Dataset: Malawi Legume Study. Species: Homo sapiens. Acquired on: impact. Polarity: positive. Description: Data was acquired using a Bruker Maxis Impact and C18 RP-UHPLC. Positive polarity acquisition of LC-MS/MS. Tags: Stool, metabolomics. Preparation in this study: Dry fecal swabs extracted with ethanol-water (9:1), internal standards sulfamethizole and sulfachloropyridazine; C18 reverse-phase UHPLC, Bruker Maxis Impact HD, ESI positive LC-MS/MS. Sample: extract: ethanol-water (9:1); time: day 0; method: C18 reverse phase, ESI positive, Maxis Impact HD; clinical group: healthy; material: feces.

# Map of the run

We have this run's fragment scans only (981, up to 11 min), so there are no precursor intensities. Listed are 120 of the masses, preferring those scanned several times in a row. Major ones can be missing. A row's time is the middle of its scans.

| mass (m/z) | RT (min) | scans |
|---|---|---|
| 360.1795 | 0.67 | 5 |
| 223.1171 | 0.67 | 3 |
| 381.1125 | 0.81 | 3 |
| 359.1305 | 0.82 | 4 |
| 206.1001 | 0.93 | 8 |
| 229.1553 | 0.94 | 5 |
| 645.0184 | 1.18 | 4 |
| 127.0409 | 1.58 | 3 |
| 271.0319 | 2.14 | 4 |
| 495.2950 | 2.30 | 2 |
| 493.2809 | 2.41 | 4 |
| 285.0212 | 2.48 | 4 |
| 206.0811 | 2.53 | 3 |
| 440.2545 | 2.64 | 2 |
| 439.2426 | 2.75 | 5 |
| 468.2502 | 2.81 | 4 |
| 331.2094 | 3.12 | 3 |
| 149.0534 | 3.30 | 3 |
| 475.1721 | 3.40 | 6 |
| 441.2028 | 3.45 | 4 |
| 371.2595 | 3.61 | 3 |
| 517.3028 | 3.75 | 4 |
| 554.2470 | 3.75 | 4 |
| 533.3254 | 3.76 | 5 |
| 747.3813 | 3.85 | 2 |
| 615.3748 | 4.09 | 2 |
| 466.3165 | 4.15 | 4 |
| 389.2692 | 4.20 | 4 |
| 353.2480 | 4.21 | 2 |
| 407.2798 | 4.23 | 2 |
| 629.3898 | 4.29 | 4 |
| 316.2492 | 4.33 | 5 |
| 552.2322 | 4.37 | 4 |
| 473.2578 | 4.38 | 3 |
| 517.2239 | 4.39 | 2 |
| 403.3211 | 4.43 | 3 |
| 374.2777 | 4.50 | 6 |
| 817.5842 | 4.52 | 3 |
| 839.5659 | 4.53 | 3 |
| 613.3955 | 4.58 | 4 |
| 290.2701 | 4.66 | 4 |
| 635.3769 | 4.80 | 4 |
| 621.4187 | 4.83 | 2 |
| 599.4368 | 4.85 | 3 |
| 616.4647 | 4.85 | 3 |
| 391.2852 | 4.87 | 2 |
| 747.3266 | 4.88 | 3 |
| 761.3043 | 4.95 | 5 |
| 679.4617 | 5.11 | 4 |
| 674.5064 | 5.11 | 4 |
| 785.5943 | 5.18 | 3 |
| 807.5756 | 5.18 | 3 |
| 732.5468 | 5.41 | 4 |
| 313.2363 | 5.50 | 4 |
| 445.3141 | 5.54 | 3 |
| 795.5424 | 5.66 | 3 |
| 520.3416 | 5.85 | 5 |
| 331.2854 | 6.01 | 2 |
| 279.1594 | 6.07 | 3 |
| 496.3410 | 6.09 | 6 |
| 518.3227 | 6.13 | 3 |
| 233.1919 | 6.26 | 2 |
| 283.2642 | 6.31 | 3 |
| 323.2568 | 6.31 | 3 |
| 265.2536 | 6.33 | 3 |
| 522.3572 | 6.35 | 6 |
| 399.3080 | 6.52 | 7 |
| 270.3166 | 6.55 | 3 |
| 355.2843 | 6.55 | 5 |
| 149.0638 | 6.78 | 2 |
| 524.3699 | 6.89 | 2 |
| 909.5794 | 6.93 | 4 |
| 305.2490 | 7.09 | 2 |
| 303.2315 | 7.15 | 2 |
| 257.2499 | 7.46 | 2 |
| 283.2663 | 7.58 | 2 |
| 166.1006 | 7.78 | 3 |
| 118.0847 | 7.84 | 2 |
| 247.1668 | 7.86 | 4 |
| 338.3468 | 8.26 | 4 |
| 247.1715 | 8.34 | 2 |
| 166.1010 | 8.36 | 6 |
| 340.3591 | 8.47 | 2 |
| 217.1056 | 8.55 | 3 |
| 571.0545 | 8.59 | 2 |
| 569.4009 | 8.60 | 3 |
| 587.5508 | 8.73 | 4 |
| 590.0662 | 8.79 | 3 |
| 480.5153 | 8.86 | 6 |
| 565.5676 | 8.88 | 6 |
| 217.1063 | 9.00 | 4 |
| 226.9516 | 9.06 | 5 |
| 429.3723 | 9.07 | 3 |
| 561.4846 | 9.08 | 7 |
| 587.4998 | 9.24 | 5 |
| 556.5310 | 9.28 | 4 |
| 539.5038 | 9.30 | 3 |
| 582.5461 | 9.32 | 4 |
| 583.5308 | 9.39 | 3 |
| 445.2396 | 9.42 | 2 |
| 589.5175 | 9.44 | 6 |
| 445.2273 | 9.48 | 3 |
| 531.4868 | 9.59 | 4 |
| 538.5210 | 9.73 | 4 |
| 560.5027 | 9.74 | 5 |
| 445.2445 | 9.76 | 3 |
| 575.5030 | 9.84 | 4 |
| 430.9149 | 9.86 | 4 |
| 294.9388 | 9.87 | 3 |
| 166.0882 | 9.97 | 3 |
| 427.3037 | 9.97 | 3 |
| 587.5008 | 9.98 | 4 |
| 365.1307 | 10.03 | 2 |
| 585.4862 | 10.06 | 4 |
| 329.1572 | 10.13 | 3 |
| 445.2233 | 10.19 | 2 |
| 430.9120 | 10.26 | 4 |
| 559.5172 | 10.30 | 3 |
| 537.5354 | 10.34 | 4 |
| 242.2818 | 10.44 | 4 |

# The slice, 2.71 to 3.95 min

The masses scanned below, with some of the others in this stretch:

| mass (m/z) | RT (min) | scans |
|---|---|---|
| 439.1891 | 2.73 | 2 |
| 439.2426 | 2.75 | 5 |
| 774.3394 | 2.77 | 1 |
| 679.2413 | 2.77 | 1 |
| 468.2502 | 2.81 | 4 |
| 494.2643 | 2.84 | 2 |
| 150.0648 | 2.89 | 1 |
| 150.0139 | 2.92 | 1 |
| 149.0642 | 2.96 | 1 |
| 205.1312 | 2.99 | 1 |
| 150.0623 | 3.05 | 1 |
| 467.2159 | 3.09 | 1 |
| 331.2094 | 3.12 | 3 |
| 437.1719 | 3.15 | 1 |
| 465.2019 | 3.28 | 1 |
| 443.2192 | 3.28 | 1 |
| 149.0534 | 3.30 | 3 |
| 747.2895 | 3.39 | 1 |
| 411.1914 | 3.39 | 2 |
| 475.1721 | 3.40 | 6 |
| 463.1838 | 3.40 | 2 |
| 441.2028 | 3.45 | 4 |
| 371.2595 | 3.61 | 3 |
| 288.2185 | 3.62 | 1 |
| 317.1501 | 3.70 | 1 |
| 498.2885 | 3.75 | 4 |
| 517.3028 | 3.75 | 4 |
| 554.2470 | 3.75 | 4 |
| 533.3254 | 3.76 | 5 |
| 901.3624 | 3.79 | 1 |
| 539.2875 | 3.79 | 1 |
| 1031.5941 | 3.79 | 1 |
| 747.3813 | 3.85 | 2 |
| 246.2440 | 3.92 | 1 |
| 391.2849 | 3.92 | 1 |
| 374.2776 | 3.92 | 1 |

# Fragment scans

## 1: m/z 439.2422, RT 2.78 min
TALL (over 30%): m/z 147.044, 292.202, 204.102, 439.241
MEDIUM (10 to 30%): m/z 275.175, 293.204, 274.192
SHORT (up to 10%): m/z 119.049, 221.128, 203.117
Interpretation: [M+H]+ of C25H31N3O4; probably Dicoumaroyl Spermidine, O=C(C=Cc1ccc(O)cc1)NCCCCNCCCNC(=O)C=Cc1ccc(O)cc1 or a near isomer. What was isolated is the M+1 isotope of that ion. (p = 0.76)

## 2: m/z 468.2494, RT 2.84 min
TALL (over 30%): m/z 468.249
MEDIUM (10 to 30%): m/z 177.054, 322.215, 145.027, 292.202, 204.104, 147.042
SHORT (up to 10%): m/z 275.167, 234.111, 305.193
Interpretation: C26H34N3O5+; most likely C26H33N3O5 as [M+H]+. No structure assigned. (p = 0.92).
Peaks:
- 147.042 C7H5N3O+•
- 177.054 C10H9O3+
- 234.111 C13H16NO3+
- 275.167 C20H21N+•
- 292.202 C16H26N3O2+
- 468.249 precursor
Structure candidates for C26H33N3O5 [M+H]+, most likely first:
- 9% COc1cc(C=CC(=O)NCCCCNCCCNC(=O)C=Cc2ccc(O)cc2)ccc1O
- 9% COc1cc(C=CC(=O)NCCCN(CCCCN)C(=O)C=Cc2ccc(O)cc2)ccc1O
- 8% COc1cc(C=CC(=O)N(CCCN)CCCCNC(=O)C=Cc2ccc(O)cc2)ccc1O
- 6% COc1cc(C=CC(=O)NCCCCN(CCCN)C(=O)C=Cc2ccc(O)cc2)ccc1O
- 6% COc1cc(C=CC(=O)NCCCNCCCCNC(=O)C=Cc2ccc(O)cc2)ccc1O
- 62% none of these

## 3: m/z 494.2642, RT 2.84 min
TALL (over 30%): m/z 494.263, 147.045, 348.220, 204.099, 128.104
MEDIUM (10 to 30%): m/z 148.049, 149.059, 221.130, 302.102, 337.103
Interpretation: Best ion formula, uncertain: C28H36N3O5+. A better scan would help confirm this.

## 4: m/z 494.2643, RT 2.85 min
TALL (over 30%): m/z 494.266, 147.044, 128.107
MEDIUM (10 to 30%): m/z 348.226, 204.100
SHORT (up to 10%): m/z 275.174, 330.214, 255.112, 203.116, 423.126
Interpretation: Best ion formula, uncertain: C28H36N3O5+. (p = 0.57).
Peaks:
- 128.107 C7H14NO+
- 147.044 C9H7O2+
- 255.112 C15H15N2O2+
- 275.174 C16H23N2O2+
- 494.266 precursor

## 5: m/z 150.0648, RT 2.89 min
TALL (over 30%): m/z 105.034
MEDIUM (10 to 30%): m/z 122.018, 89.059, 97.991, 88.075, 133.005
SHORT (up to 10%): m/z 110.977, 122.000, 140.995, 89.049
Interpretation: Fragments with one fitting formula: 89.059 C4H9O2+. Formula: undetermined. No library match.

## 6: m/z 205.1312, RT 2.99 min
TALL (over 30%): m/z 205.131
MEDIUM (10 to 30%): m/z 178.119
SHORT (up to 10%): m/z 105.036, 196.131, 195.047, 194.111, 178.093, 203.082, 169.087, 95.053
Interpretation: The ion is C10H18N2NaO+. A better scan would help confirm this.

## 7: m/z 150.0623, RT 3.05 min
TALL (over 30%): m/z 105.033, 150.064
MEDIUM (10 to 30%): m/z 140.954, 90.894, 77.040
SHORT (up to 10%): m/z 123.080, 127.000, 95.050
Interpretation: Formula: undetermined. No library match.

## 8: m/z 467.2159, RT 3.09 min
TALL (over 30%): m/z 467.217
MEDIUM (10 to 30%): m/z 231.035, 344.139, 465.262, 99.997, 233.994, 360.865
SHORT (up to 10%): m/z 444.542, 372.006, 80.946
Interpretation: Best ion formula, uncertain: C24H32N2NaO6+. This ion alone may not settle the call.

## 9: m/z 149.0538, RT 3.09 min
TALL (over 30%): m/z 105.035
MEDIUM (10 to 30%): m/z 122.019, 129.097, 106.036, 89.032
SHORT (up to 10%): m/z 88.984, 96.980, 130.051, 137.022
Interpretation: Losses from the precursor: C2H4O2 to 89.032. Formula: undetermined. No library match.

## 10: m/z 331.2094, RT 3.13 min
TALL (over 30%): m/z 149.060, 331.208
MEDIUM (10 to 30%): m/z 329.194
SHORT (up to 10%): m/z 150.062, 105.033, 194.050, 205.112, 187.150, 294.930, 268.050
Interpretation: Formula: undetermined. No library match.

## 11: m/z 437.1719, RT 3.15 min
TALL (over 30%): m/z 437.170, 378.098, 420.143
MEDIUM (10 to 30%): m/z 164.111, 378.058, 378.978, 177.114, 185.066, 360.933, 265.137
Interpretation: Best ion formula, uncertain: C24H25N2O6+. A better scan would help confirm this.

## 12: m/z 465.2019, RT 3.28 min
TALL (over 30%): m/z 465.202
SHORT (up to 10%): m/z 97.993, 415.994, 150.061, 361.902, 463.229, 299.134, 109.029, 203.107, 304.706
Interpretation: Best ion formula, uncertain: C24H30N2NaO6+. This ion alone may not settle the call.

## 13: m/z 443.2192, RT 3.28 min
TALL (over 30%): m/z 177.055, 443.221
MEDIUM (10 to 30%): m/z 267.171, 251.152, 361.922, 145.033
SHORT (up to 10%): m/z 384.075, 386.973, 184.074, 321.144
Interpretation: Best ion formula, uncertain: C24H31N2O6+. (p = 0.57).
Peaks:
- 177.055 C10H9O3+
- 251.152 C14H21NO3+•
- 267.171 C14H23N2O3+
- 321.144 C16H21N2O5+
- 443.221 precursor

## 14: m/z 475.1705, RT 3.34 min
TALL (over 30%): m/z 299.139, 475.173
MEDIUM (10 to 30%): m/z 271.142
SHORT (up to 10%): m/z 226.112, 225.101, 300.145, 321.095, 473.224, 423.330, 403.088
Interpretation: Losses from the precursor: C6H8O6 to 299.139. Formula: undetermined. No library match.

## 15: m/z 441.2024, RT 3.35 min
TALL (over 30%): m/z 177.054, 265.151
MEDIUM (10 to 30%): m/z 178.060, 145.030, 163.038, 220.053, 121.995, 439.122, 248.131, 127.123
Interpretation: [M+H]+ of C24H28N2O6; probably Diferuloyl putrescine, COc1cc(C=CC(=O)NCCCCNC(=O)C=Cc2ccc(O)c(OC)c2)ccc1O or a near isomer. (p = 0.74). Class: Cinnamic acids and derivatives.
Peaks:
- 127.123 C7H15N2+
- 163.038 C9H7O3+
- 177.054 C10H9O3+
- 220.053 C15H8O2+•
- 248.131 C17H16N2+•
Structure candidates for C24H28N2O6 [M+H]+, most likely first:
- 45% Diferuloyl putrescine, COc1cc(C=CC(=O)NCCCCNC(=O)C=Cc2ccc(O)c(OC)c2)ccc1O
- 11% COc1ccc(C=CC(=O)NCCCCNC(=O)C=Cc2ccc(OC)c(O)c2)cc1O
- 44% none of these

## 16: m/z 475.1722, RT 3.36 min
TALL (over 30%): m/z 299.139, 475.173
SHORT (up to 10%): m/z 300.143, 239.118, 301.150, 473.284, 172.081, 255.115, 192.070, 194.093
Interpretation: Losses from the precursor: C6H8O6 to 299.139. Formula: undetermined. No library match.

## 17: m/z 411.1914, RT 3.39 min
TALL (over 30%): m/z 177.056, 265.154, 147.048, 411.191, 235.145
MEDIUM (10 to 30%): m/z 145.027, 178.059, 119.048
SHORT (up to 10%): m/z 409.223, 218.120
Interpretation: C23H27N2O5+; most likely C23H26N2O5 as [M+H]+. No structure assigned. A better scan would help confirm this. (p = 0.92).
Peaks:
- 177.056 C10H9O3+
- 235.145 C13H19N2O2+
- 265.154 C14H21N2O3+
- 411.191 precursor
Structure candidates for C23H26N2O5 [M+H]+, most likely first:
- 35% COc1cc(C=CC(=O)NCCCCNC(=O)C=Cc2ccc(O)cc2)ccc1O
- 65% none of these

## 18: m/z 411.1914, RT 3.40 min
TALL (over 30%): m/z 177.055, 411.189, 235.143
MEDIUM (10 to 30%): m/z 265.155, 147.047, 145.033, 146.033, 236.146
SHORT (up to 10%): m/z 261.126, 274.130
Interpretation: C23H27N2O5+; most likely C23H26N2O5 as [M+H]+. No structure assigned. (p = 0.80). Class: Cinnamic acids and derivatives.
Peaks:
- 177.055 C10H9O3+
- 261.126 C19H17O+
- 265.155 C14H21N2O3+
- 411.189 precursor
Structure candidates for C23H26N2O5 [M+H]+, most likely first:
- 39% COc1cc(C=CC(=O)NCCCCNC(=O)C=Cc2ccc(O)cc2)ccc1O
- 5% Coumaroyl feruloylputrescine, COc1cc(C=CC(=O)N(CCCCN)C(=O)C=Cc2ccc(O)cc2)ccc1O
- 56% none of these

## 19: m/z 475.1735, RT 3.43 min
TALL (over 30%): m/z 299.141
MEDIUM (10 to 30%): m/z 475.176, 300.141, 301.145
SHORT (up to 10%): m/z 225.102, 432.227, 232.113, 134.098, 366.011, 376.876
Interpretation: Losses from the precursor: C6H8O6 to 299.141. Formula: undetermined. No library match.

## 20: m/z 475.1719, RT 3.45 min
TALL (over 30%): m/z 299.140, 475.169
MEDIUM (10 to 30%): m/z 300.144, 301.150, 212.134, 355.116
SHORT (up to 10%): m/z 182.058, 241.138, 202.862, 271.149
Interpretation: Losses from the precursor: C6H8O6 to 299.140. Formula: undetermined. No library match.

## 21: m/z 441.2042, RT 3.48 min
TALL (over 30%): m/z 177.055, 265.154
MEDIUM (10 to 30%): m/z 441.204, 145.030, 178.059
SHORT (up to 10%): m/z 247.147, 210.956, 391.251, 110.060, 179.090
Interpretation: [M+H]+ of C24H28N2O6; probably Diferuloyl putrescine, COc1cc(C=CC(=O)NCCCCNC(=O)C=Cc2ccc(O)c(OC)c2)ccc1O or a near isomer. (p = 0.74). Class: Cinnamic acids and derivatives.
Peaks:
- 110.060 C6H8NO+
- 177.055 C10H9O3+
- 247.147 C19H19+
- 265.154 C14H21N2O3+
- 441.204 precursor
Structure candidates for C24H28N2O6 [M+H]+, most likely first:
- 45% Diferuloyl putrescine, COc1cc(C=CC(=O)NCCCCNC(=O)C=Cc2ccc(O)c(OC)c2)ccc1O
- 9% COc1ccc(C=CC(=O)NCCCCNC(=O)C=Cc2ccc(OC)c(O)c2)cc1O
- 46% none of these

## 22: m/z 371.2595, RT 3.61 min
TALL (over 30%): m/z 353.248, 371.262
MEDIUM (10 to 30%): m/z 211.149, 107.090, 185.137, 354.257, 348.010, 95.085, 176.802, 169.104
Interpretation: Losses from the precursor: H2O to 353.248. Ranked ion formulas (unconfirmed): C24H35O3+ 0.92. Assuming C24H35O3+: peaks explained: 353.248 C24H33O2+, 211.149 C16H19+, 95.085 C7H11+. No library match.

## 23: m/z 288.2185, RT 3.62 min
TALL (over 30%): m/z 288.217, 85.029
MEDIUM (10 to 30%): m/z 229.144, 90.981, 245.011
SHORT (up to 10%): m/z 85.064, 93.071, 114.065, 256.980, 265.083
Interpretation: Best ion formula, uncertain: C15H30NO4+.

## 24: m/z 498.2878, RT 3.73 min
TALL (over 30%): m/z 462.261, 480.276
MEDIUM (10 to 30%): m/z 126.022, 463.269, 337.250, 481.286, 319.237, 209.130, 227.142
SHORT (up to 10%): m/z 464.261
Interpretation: The ion is C26H44NO6S+. Possibly formed in the source.

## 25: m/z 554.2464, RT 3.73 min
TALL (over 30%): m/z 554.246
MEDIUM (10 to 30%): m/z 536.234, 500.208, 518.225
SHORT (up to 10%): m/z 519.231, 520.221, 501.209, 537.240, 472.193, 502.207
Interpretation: Losses from the precursor: H2O to 536.234, 2 H2O to 518.225. Formula: undetermined. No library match.

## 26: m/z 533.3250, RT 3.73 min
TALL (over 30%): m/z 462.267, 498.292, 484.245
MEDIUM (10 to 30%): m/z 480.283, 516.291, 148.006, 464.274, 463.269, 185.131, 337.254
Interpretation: Tentatively Taurocholic acid, CC(CCC(=O)NCCS(=O)(=O)O)C1CCC2C3C(O)CC4CC(O)CCC4(C)C3CC(O)C12C or a related isomer (C26H45NO7S, [M+NH4]+). (p = 0.56). Class: Steroids and steroid derivatives.
Peaks:
- 148.006 C4H6NO3S+
- 185.131 C14H17+
- 462.267 C26H40NO4S+
- 498.292 C26H44NO6S+
Structure candidates for C26H45NO7S [M+NH4]+, most likely first:
- 26% Taurocholic acid, CC(CCC(=O)NCCS(=O)(=O)O)C1CCC2C3C(O)CC4CC(O)CCC4(C)C3CC(O)C12C
- 16% CC(CCC(=O)NCCS(=O)(=O)O)C1CCC2C3CC(O)C4CC(O)CCC4(C)C3CC(O)C12C
- 8% taurohyocholic acid, CC(CCC(=O)NCCS(=O)(=O)O)C1CCC2C3C(O)C(O)C4CC(O)CCC4(C)C3CCC12C
- 6% CC(CCC(=O)NCCS(=O)(=O)O)C1CCC2C3(O)CCC4CC(O)CCC4(C)C3CC(O)C12C
- 44% none of these

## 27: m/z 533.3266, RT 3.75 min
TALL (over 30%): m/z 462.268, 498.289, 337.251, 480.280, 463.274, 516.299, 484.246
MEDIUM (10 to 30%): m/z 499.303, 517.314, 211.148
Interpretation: Tentatively Taurocholic acid, CC(CCC(=O)NCCS(=O)(=O)O)C1CCC2C3C(O)CC4CC(O)CCC4(C)C3CC(O)C12C or a related isomer (C26H45NO7S, [M+NH4]+). (p = 0.58). Class: Steroids and steroid derivatives.
Peaks:
- 211.148 C16H19+
- 462.268 C26H40NO4S+
- 480.280 C26H42NO5S+
- 498.289 C26H44NO6S+
- 516.299 C26H46NO7S+

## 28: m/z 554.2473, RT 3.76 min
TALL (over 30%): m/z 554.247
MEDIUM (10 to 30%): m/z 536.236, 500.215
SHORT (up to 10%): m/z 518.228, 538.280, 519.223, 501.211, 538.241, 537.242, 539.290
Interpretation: Losses from the precursor: H2O to 536.236, 2 H2O to 518.228, 3 H2O to 500.215. Ranked ion formulas (unconfirmed): C27H37N3NaO8+ 0.28; C27H35F3N3O6+ 0.11. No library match.

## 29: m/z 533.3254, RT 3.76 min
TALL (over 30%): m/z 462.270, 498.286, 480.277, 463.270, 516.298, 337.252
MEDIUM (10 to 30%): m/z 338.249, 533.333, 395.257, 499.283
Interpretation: Tentatively Taurocholic acid, CC(CCC(=O)NCCS(=O)(=O)O)C1CCC2C3C(O)CC4CC(O)CCC4(C)C3CC(O)C12C or a related isomer (C26H45NO7S, [M+NH4]+). (p = 0.61). Class: Steroids and steroid derivatives.
Peaks:
- 338.249 C23H32NO+
- 462.270 C26H40NO4S+
- 480.277 C26H42NO5S+
- 498.286 C26H44NO6S+
- 499.283 C25H43N2O6S+
- 516.298 C26H46NO7S+

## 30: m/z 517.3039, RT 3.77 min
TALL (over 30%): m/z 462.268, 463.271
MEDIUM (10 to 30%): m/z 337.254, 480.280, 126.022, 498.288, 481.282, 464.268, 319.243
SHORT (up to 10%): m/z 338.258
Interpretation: Ranked ion formulas (unconfirmed): C32H41N2O4+ 0.14. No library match.

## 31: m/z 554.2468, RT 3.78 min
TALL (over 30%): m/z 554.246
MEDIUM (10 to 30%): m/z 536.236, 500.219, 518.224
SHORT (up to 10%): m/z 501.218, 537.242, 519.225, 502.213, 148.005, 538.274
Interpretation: Losses from the precursor: H2O to 536.236, 2 H2O to 518.224. Ranked ion formulas (unconfirmed): C27H37N3NaO8+ 0.14. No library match.

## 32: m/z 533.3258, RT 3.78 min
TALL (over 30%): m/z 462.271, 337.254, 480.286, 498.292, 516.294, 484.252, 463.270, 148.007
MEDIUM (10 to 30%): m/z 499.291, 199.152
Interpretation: The ion is C26H49N2O7S+. (p = 1.00). Class: Steroids and steroid derivatives.
Peaks:
- 148.007 C4H6NO3S+
- 199.152 C12H23S+
- 463.270 C23H43O7S+
- 498.292 C26H44NO6S+

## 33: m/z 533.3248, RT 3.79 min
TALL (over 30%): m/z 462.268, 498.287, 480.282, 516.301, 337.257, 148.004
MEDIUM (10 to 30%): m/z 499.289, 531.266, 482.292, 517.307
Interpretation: C26H49N2O7S+; most likely C26H45NO7S as [M+NH4]+. No structure assigned. (p = 0.75). Class: Steroids and steroid derivatives.
Peaks:
- 462.268 C26H40NO4S+
- 498.287 C26H44NO6S+
- 516.301 C26H46NO7S+
- 517.307 C26H47NO7S+•
Structure candidates for C26H45NO7S [M+NH4]+, most likely first:
- 9% CC(CCC(=O)NCCS(=O)(=O)O)C1CCC2C3(O)CCC4CC(O)CCC4(C)C3CC(O)C12C
- 6% Taurocholic acid, CC(CCC(=O)NCCS(=O)(=O)O)C1CCC2C3C(O)CC4CC(O)CCC4(C)C3CC(O)C12C
- 85% none of these

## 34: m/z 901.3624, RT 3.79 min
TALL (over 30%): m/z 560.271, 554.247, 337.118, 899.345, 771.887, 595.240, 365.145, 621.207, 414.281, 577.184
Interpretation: Best ion formula, uncertain: C48H54N4NaO12+. This ion alone may not settle the call. (p = 0.71)

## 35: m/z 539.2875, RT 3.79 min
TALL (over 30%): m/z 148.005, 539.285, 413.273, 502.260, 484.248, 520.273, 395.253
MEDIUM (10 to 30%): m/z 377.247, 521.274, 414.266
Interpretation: Formula: undetermined. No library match.

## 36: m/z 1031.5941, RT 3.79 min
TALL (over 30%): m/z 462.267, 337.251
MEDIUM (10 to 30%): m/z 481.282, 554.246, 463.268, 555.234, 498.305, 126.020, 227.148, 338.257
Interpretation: Elutes with scan 26, and together they fit one molecule, C26H45NO7S, as [M+NH4]+ there and [2M+H]+ here. So this ion is probably C52H91N2O14S2+.
Peaks:
- 126.020 C5H4NO3+
- 227.148 C13H23OS+

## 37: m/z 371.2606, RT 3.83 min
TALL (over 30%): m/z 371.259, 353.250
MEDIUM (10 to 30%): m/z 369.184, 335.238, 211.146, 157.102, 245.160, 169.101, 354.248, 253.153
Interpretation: The ion is C24H35O3+. A better scan would help confirm this.

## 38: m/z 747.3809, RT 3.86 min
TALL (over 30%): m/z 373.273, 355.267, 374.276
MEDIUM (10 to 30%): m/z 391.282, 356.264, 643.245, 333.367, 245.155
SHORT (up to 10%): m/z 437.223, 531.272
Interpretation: Best ion formula, uncertain: C36H59O16+. A better scan would help confirm this.

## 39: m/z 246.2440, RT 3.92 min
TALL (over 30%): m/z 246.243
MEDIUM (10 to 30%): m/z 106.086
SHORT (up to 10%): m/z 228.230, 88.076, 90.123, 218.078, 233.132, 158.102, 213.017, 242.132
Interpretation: Best ion formula, uncertain: C14H32NO2+.

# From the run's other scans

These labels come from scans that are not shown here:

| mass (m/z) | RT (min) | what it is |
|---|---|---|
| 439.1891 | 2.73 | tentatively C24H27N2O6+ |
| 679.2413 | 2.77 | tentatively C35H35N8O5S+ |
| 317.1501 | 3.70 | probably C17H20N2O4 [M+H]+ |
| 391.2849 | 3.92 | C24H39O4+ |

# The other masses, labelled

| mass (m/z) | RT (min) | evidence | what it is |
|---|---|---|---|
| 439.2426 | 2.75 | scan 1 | perhaps an isotope peak of C25H32N3O4+ |
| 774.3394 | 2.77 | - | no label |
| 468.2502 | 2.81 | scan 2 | probably C26H33N3O5 [M+H]+ |
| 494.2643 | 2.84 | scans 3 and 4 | tentatively C28H36N3O5+ |
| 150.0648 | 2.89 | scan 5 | no label |
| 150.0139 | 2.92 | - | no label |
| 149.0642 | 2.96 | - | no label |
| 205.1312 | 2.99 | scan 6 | probably C10H18N2NaO+ |
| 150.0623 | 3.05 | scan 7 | no label |
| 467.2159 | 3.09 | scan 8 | tentatively C24H32N2NaO6+ |
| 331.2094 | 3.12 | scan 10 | no label |
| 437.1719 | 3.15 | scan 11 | tentatively C24H25N2O6+ |
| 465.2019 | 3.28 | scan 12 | tentatively C24H30N2NaO6+ |
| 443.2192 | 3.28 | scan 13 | tentatively C24H31N2O6+ |
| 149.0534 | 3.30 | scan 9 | no label |
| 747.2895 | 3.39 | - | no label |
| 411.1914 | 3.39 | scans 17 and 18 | probably C23H26N2O5 [M+H]+ |
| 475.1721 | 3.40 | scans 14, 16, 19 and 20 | no label |
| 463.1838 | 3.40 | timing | probably [M+Na]+ of the molecule that gives 441.2028 (likely Diferuloyl putrescine or an isomer) |
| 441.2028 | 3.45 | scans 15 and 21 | likely Diferuloyl putrescine or an isomer, C24H28N2O6 [M+H]+ |
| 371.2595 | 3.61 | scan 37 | probably C24H35O3+ |
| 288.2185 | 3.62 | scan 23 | tentatively C15H30NO4+ |
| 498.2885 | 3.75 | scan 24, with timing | probably [M+H-H2O]+ of the molecule that gives 533.3254 (tentatively Taurocholic acid or an isomer) |
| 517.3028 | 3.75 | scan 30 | no label |
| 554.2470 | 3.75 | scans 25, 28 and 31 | no label |
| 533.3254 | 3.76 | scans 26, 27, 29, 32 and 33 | tentatively Taurocholic acid or an isomer, C26H45NO7S [M+NH4]+ |
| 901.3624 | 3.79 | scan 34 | tentatively C48H54N4NaO12+ |
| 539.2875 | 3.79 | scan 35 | no label |
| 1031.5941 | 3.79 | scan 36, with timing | probably [2M+H]+ of the molecule that gives 533.3254 (tentatively Taurocholic acid or an isomer) |
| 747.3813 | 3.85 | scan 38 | tentatively C36H59O16+ |
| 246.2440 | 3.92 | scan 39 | tentatively C14H32NO2+ |
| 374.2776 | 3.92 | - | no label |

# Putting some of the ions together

- At 3.45 min, 2 masses probably come from one molecule, likely Diferuloyl putrescine or an isomer (C24H28N2O6): 441.2028 [M+H]+ and 463.1838 [M+Na]+.
- At 3.76 min, 3 masses probably come from one molecule, tentatively Taurocholic acid or an isomer (C26H45NO7S): 533.3254 [M+NH4]+, 498.2885 [M+H-H2O]+ and 1031.5941 [2M+H]+.